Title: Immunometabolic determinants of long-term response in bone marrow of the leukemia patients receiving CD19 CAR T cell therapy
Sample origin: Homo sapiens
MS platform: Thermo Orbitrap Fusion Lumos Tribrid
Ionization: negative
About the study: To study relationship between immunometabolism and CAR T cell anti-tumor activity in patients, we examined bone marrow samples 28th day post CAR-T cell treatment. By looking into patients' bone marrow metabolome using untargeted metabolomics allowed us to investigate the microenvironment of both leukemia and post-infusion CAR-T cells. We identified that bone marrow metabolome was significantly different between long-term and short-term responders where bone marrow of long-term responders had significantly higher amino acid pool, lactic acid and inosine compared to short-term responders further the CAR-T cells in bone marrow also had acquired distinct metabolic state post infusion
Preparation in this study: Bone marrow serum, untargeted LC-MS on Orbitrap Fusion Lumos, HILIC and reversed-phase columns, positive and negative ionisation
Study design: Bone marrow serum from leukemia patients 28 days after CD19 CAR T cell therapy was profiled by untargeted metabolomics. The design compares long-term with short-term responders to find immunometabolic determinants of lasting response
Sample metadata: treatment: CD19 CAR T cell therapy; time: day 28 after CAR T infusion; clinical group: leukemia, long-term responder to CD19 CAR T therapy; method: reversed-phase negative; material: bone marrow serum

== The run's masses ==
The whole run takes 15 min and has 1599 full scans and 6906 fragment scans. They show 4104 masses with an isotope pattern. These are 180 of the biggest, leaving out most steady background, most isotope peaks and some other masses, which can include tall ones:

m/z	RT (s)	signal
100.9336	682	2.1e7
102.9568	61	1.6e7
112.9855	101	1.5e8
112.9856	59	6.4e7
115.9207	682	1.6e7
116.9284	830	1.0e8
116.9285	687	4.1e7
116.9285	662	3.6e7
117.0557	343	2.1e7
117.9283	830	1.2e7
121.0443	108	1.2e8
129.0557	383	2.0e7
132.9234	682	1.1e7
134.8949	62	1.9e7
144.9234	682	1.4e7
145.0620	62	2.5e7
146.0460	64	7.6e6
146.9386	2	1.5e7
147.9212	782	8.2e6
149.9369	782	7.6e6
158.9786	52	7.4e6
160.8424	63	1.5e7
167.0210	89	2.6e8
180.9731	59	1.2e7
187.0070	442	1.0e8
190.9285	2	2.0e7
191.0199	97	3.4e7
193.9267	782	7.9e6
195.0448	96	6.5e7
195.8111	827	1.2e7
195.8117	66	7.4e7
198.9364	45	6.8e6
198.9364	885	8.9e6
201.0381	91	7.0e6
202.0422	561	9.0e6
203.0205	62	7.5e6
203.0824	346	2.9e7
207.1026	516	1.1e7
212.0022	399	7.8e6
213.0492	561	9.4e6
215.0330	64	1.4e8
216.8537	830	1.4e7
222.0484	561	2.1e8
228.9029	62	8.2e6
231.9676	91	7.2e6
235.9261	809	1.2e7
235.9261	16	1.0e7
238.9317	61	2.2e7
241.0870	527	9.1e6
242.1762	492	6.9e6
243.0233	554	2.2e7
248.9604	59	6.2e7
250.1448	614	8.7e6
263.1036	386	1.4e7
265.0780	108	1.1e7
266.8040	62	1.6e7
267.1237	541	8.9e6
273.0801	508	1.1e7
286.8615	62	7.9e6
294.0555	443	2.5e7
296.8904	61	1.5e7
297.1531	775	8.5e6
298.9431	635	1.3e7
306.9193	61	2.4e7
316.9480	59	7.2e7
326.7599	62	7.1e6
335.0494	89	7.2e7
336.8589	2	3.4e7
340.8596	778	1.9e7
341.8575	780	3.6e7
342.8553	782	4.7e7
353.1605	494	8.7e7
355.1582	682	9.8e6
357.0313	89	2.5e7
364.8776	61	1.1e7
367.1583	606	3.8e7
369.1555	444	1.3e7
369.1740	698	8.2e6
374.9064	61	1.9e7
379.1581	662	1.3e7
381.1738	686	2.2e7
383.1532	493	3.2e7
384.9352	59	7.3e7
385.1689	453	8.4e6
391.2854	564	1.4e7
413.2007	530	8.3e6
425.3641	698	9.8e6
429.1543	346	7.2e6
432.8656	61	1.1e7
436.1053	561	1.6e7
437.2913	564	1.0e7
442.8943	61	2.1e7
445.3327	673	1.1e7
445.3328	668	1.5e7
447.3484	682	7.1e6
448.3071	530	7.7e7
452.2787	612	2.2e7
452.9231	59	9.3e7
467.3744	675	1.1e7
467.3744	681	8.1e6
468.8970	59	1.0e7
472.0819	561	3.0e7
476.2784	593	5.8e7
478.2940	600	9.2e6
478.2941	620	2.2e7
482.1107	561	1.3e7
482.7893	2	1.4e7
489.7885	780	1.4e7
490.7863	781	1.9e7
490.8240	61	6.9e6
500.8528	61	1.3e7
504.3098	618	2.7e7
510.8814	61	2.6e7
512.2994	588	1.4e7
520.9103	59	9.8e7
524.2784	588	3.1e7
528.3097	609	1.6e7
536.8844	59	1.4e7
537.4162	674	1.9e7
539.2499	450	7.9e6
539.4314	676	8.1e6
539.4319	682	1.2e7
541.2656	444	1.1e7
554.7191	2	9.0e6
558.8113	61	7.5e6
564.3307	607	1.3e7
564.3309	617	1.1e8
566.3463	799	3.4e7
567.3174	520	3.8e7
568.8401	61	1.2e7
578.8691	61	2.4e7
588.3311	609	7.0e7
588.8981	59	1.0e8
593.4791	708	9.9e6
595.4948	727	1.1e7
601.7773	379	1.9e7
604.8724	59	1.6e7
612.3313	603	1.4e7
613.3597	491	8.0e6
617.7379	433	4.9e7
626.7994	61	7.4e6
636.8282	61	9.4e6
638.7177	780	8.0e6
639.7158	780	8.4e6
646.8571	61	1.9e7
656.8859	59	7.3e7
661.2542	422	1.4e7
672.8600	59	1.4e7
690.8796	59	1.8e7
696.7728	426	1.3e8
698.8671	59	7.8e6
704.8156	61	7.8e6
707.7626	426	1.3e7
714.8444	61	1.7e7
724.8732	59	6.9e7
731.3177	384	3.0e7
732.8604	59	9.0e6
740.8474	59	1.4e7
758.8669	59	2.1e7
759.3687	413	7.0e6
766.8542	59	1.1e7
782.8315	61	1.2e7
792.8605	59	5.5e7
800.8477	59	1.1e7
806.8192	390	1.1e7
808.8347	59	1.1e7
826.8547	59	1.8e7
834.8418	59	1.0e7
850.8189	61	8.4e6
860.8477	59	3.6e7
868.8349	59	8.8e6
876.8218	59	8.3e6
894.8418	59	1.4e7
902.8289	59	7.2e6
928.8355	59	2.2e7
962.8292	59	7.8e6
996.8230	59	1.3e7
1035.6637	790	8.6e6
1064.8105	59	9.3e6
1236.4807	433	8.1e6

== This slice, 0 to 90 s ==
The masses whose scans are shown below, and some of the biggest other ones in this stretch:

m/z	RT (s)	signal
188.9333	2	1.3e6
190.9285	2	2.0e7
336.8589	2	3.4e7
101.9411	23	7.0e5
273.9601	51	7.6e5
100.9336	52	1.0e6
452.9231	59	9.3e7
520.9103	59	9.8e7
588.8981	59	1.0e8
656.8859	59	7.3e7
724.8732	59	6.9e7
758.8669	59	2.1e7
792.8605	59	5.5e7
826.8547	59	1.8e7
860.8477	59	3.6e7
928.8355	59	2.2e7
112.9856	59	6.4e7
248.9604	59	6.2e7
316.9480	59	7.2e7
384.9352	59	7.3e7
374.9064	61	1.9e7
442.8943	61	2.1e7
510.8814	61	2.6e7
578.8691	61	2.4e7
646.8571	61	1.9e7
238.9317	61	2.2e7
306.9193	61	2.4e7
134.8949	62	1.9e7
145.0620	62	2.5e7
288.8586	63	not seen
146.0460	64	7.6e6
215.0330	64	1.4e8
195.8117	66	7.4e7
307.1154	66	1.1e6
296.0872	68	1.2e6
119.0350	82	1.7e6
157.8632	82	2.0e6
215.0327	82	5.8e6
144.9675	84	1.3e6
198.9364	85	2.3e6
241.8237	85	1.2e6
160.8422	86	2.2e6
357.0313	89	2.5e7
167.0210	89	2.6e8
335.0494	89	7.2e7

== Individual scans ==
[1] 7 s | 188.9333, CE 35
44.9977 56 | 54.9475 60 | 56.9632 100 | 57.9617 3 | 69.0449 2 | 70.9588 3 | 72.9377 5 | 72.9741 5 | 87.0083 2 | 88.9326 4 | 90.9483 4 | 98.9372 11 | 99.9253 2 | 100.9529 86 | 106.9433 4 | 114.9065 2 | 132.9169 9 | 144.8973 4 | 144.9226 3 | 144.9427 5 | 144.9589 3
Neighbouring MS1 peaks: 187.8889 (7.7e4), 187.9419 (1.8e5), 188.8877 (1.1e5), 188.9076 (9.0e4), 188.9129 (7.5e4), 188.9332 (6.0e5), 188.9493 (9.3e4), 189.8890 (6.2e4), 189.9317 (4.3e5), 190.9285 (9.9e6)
Likely inorganic or metal-containing ion. (p = 0.80)

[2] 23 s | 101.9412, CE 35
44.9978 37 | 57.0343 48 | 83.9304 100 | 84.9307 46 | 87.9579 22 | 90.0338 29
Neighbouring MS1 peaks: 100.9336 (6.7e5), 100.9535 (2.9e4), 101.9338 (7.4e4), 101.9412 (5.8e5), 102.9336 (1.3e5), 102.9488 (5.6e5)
Mass differences fit H2O to 83.9304. Formula: undetermined. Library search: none.

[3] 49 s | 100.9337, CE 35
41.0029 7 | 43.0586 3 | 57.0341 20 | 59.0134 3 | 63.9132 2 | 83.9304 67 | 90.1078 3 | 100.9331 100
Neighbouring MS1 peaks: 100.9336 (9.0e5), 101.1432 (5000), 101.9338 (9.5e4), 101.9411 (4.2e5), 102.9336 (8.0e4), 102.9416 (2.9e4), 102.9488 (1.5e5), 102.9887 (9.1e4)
Formula: undetermined. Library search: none.

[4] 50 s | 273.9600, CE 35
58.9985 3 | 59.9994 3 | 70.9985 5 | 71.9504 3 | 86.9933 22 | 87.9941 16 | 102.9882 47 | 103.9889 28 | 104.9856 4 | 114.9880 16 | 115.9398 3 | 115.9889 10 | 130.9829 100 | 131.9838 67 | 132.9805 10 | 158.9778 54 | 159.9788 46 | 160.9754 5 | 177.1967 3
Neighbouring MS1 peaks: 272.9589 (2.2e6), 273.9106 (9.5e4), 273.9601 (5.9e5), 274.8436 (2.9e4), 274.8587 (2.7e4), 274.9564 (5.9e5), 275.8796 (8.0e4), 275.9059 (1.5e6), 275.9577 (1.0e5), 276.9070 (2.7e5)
Likely inorganic or metal-containing ion. (p = 0.80)

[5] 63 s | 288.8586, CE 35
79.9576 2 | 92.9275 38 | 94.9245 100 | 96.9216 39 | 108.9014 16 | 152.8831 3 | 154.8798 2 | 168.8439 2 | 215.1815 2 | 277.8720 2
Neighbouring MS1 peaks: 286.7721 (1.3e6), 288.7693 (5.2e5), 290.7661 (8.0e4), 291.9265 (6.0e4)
Likely inorganic or metal-containing ion. (p = 0.80)

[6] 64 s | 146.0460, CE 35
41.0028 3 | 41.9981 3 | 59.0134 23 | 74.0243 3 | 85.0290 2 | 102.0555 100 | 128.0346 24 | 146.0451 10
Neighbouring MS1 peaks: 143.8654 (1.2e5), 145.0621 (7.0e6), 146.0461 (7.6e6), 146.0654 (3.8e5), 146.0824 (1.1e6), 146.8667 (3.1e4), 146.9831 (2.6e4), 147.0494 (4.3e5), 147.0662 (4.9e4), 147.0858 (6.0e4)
glutamic acid, C5H9NO4, [M-H]-, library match (level 2). SMILES OC(=O)C(N)CCC(=O)O. Belongs to Carboxylic acids and derivatives.
Fragment ions: 41.9981 CNO-; 74.0243 C2H4NO2- glycinate; 85.0290 C4H5O2-; 102.0555 C4H8NO2-; 128.0346 C5H6NO3-; 146.0451 C5H8NO4- precursor

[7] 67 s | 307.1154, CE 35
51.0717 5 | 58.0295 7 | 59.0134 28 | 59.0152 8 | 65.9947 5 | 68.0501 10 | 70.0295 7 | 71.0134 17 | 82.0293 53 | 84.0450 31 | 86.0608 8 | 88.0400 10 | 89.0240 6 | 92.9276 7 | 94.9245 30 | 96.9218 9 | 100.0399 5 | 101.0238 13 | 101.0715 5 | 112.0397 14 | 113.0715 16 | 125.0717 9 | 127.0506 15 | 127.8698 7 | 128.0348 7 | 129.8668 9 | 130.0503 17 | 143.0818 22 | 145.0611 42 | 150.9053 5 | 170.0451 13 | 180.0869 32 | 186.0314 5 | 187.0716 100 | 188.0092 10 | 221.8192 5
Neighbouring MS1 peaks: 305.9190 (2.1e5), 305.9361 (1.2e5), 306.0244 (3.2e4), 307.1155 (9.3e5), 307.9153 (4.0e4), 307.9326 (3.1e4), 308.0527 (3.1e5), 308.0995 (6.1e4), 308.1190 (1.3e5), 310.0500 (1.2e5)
Likely formula C11H20N2O8 ([M-H]-, ion C11H19N2O8-). (p = 0.83).
Fragment ions: 58.0295 C2H4NO-; 59.0134 C2H3O2-; 68.0501 C4H6N-; 70.0295 C3H4NO-; 71.0134 C3H3O2-; 82.0293 C4H4NO-; 84.0450 C4H6NO-; 86.0608 C4H8NO-; 88.0400 C3H6NO2-; 89.0240 C3H5O3-; 100.0399 C4H6NO2-; 101.0238 C4H5O3-; 101.0715 C4H9N2O-; 112.0397 C5H6NO2-; 113.0715 C5H9N2O-; 125.0717 C6H9N2O-; 127.0506 C5H7N2O2-; 128.0348 C5H6NO3-; 130.0503 C5H8NO3-; 143.0818 C6H11N2O2-; 145.0611 C5H9N2O3-; 170.0451 C7H8NO4-; 180.0869 C6H14NO5-; 187.0716 C7H11N2O4-
Ranked candidates for C11H20N2O8 [M-H]-: 11% NC(CCC(=O)NC(C=O)C(O)C(O)C(O)CO)C(=O)O; 9% NC(=O)CCC(NC1OC(CO)C(O)C(O)C1O)C(=O)O; 3% NC(=O)CCC(NC(C=O)C(O)C(O)C(O)CO)C(=O)O (in silico); 77% something else

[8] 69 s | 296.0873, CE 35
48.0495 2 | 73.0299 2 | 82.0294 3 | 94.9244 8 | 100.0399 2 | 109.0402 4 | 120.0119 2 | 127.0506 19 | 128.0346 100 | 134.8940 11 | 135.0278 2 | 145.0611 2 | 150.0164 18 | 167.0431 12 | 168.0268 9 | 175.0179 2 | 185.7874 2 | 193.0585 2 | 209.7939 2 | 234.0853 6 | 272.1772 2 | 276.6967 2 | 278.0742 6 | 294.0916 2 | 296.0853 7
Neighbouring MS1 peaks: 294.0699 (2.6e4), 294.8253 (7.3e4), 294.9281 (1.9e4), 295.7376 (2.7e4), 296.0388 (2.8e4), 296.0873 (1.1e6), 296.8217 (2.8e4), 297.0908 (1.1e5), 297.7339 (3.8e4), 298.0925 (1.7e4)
[M+Na-2H]- of C10H17N3O6; best candidate, uncertain: gamma-Glutamylglutamine, NC(=O)CCC(NC(=O)CCC(N)C(=O)O)C(=O)O. Another ion of the same compound would help confirm this. (p = 0.57).
Fragment ions: 109.0402 C5H5N2O-; 127.0506 C5H7N2O2-; 128.0346 C5H6NO3-; 150.0164 C5H5NNaO3-; 167.0431 C5H8N2NaO3-; 168.0268 C5H7NNaO4-; 234.0853 C9H13N3NaO3-; 278.0742 C10H13N3NaO5-; 296.0853 C10H15N3NaO6- precursor

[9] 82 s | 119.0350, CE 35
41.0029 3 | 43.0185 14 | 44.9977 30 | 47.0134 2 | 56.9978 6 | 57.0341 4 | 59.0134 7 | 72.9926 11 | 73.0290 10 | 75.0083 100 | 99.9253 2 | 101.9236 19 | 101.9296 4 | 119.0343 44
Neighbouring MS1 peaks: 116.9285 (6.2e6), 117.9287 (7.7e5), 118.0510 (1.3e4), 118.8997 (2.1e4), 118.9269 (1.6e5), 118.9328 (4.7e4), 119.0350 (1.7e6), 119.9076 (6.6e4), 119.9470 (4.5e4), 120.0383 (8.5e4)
Composition C4H7O4-; not identified further. (p = 1.00).
Fragment ions: 43.0185 C2H3O-; 44.9977 CHO2-; 56.9978 C2HO2-; 57.0341 C3H5O-; 59.0134 C2H3O2-; 72.9926 C2HO3-; 73.0290 C3H5O2-; 75.0083 C2H3O3-; 119.0343 C4H7O4- precursor

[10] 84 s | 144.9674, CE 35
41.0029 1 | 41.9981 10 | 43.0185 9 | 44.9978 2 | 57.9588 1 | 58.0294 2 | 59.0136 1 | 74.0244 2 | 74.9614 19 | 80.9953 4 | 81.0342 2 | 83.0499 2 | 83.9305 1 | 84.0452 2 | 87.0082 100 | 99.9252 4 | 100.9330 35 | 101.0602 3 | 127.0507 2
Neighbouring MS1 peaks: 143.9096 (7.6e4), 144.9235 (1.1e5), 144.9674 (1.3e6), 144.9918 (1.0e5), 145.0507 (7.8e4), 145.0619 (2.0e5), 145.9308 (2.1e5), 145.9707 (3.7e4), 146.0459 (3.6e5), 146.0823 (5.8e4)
Tentative composition C3HClF3O-. The call may need more than this one scan. Much of the strong signal is not assigned to this ion.

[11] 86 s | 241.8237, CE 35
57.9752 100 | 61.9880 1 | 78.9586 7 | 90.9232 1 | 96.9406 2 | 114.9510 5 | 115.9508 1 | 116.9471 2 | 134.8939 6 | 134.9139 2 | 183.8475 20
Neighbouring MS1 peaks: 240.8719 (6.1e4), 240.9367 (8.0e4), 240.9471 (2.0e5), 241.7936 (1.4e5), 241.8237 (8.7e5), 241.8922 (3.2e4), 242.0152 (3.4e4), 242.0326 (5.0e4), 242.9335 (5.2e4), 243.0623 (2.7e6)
Likely inorganic or metal-containing ion. (p = 0.65)

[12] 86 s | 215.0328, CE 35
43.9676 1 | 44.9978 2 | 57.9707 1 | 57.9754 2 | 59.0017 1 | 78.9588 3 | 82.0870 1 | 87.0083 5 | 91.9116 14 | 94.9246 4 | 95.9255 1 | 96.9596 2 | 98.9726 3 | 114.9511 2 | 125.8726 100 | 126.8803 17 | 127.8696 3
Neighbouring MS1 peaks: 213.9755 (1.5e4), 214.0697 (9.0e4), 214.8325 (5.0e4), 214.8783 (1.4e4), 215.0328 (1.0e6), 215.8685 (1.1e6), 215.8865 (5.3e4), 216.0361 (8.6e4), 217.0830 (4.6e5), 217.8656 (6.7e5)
Likely inorganic or metal-containing ion. (p = 0.80)

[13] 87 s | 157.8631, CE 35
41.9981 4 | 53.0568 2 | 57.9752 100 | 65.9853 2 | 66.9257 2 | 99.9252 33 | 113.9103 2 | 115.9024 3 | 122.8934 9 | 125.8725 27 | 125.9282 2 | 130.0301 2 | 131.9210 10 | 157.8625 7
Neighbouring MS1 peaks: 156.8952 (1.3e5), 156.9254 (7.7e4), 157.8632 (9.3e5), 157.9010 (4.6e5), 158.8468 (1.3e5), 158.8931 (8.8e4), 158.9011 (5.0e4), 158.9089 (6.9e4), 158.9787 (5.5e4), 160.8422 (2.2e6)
Likely inorganic or metal-containing ion. (p = 0.80)

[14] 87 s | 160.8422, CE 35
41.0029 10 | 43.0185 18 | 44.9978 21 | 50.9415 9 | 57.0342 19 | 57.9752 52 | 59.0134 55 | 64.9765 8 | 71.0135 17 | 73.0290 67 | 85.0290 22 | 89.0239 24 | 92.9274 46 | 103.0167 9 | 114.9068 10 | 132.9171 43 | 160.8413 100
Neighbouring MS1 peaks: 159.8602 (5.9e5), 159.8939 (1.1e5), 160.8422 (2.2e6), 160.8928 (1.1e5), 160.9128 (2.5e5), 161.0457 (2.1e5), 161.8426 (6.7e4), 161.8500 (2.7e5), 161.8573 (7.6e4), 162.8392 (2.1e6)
Formula: undetermined. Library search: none.

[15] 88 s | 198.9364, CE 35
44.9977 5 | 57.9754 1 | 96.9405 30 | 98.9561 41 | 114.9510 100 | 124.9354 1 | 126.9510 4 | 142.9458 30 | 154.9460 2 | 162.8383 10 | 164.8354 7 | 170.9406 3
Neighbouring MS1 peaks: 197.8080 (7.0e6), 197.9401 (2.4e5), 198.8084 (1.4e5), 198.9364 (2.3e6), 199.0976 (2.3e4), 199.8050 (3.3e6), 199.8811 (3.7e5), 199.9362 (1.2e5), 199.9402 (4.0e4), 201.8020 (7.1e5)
Likely inorganic or metal-containing ion. (p = 0.80)

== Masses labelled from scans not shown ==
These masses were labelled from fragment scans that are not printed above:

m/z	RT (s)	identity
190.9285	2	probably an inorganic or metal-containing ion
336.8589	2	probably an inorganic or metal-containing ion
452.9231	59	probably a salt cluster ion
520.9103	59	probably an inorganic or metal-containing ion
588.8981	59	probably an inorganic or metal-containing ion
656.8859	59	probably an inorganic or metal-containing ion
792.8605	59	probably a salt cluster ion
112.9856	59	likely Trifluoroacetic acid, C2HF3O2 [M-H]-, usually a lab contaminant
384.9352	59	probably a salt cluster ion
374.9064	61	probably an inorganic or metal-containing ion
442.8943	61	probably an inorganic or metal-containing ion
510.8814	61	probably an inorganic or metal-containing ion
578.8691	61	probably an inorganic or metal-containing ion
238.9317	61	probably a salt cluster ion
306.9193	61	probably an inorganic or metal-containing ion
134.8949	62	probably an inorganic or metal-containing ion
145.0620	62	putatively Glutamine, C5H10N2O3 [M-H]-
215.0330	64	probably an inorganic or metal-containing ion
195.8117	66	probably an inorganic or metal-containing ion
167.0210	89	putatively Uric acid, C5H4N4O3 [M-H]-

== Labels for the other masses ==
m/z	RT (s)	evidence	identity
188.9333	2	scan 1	probably an inorganic or metal-containing ion
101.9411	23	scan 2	no label
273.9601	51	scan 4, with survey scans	probably an isotope peak of 272.9589
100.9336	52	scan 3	no label
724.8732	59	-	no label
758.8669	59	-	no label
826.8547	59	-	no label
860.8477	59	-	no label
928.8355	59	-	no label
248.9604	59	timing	probably [2M+Na-2H]- of the molecule that gives 112.9856 (likely Trifluoroacetic acid), usually a lab contaminant
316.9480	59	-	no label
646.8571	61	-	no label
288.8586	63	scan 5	probably an inorganic or metal-containing ion (not in the survey scan, so doubtful)
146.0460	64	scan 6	putatively glutamic acid, C5H9NO4 [M-H]-
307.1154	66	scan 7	probably C11H20N2O8 [M-H]-
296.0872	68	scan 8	tentatively gamma-Glutamylglutamine, C10H17N3O6 [M+Na-2H]-
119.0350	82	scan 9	C4H7O4-
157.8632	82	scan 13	probably an inorganic or metal-containing ion
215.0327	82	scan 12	probably an inorganic or metal-containing ion
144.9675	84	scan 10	tentatively C3HClF3O- (the spectrum may be mixed)
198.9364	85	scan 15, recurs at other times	probably an inorganic or metal-containing ion (perhaps background, or a peak's tail)
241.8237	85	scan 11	probably an inorganic or metal-containing ion
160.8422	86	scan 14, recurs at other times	no label (perhaps background, or a peak's tail)
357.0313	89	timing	probably [2M+Na-2H]- of the molecule that gives 167.0210 (putatively Uric acid)
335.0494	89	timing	probably [2M-H]- of the molecule that gives 167.0210 (putatively Uric acid)

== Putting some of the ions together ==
- At 59 s, 2 masses probably come from one molecule, likely Trifluoroacetic acid (C2HF3O2), usually a lab contaminant: 112.9856 [M-H]- and 248.9604 [2M+Na-2H]-.
- At 89 s, 3 masses probably come from one molecule, putatively Uric acid (C5H4N4O3): 167.0210 [M-H]-, 335.0494 [2M-H]- and 357.0313 [2M+Na-2H]-.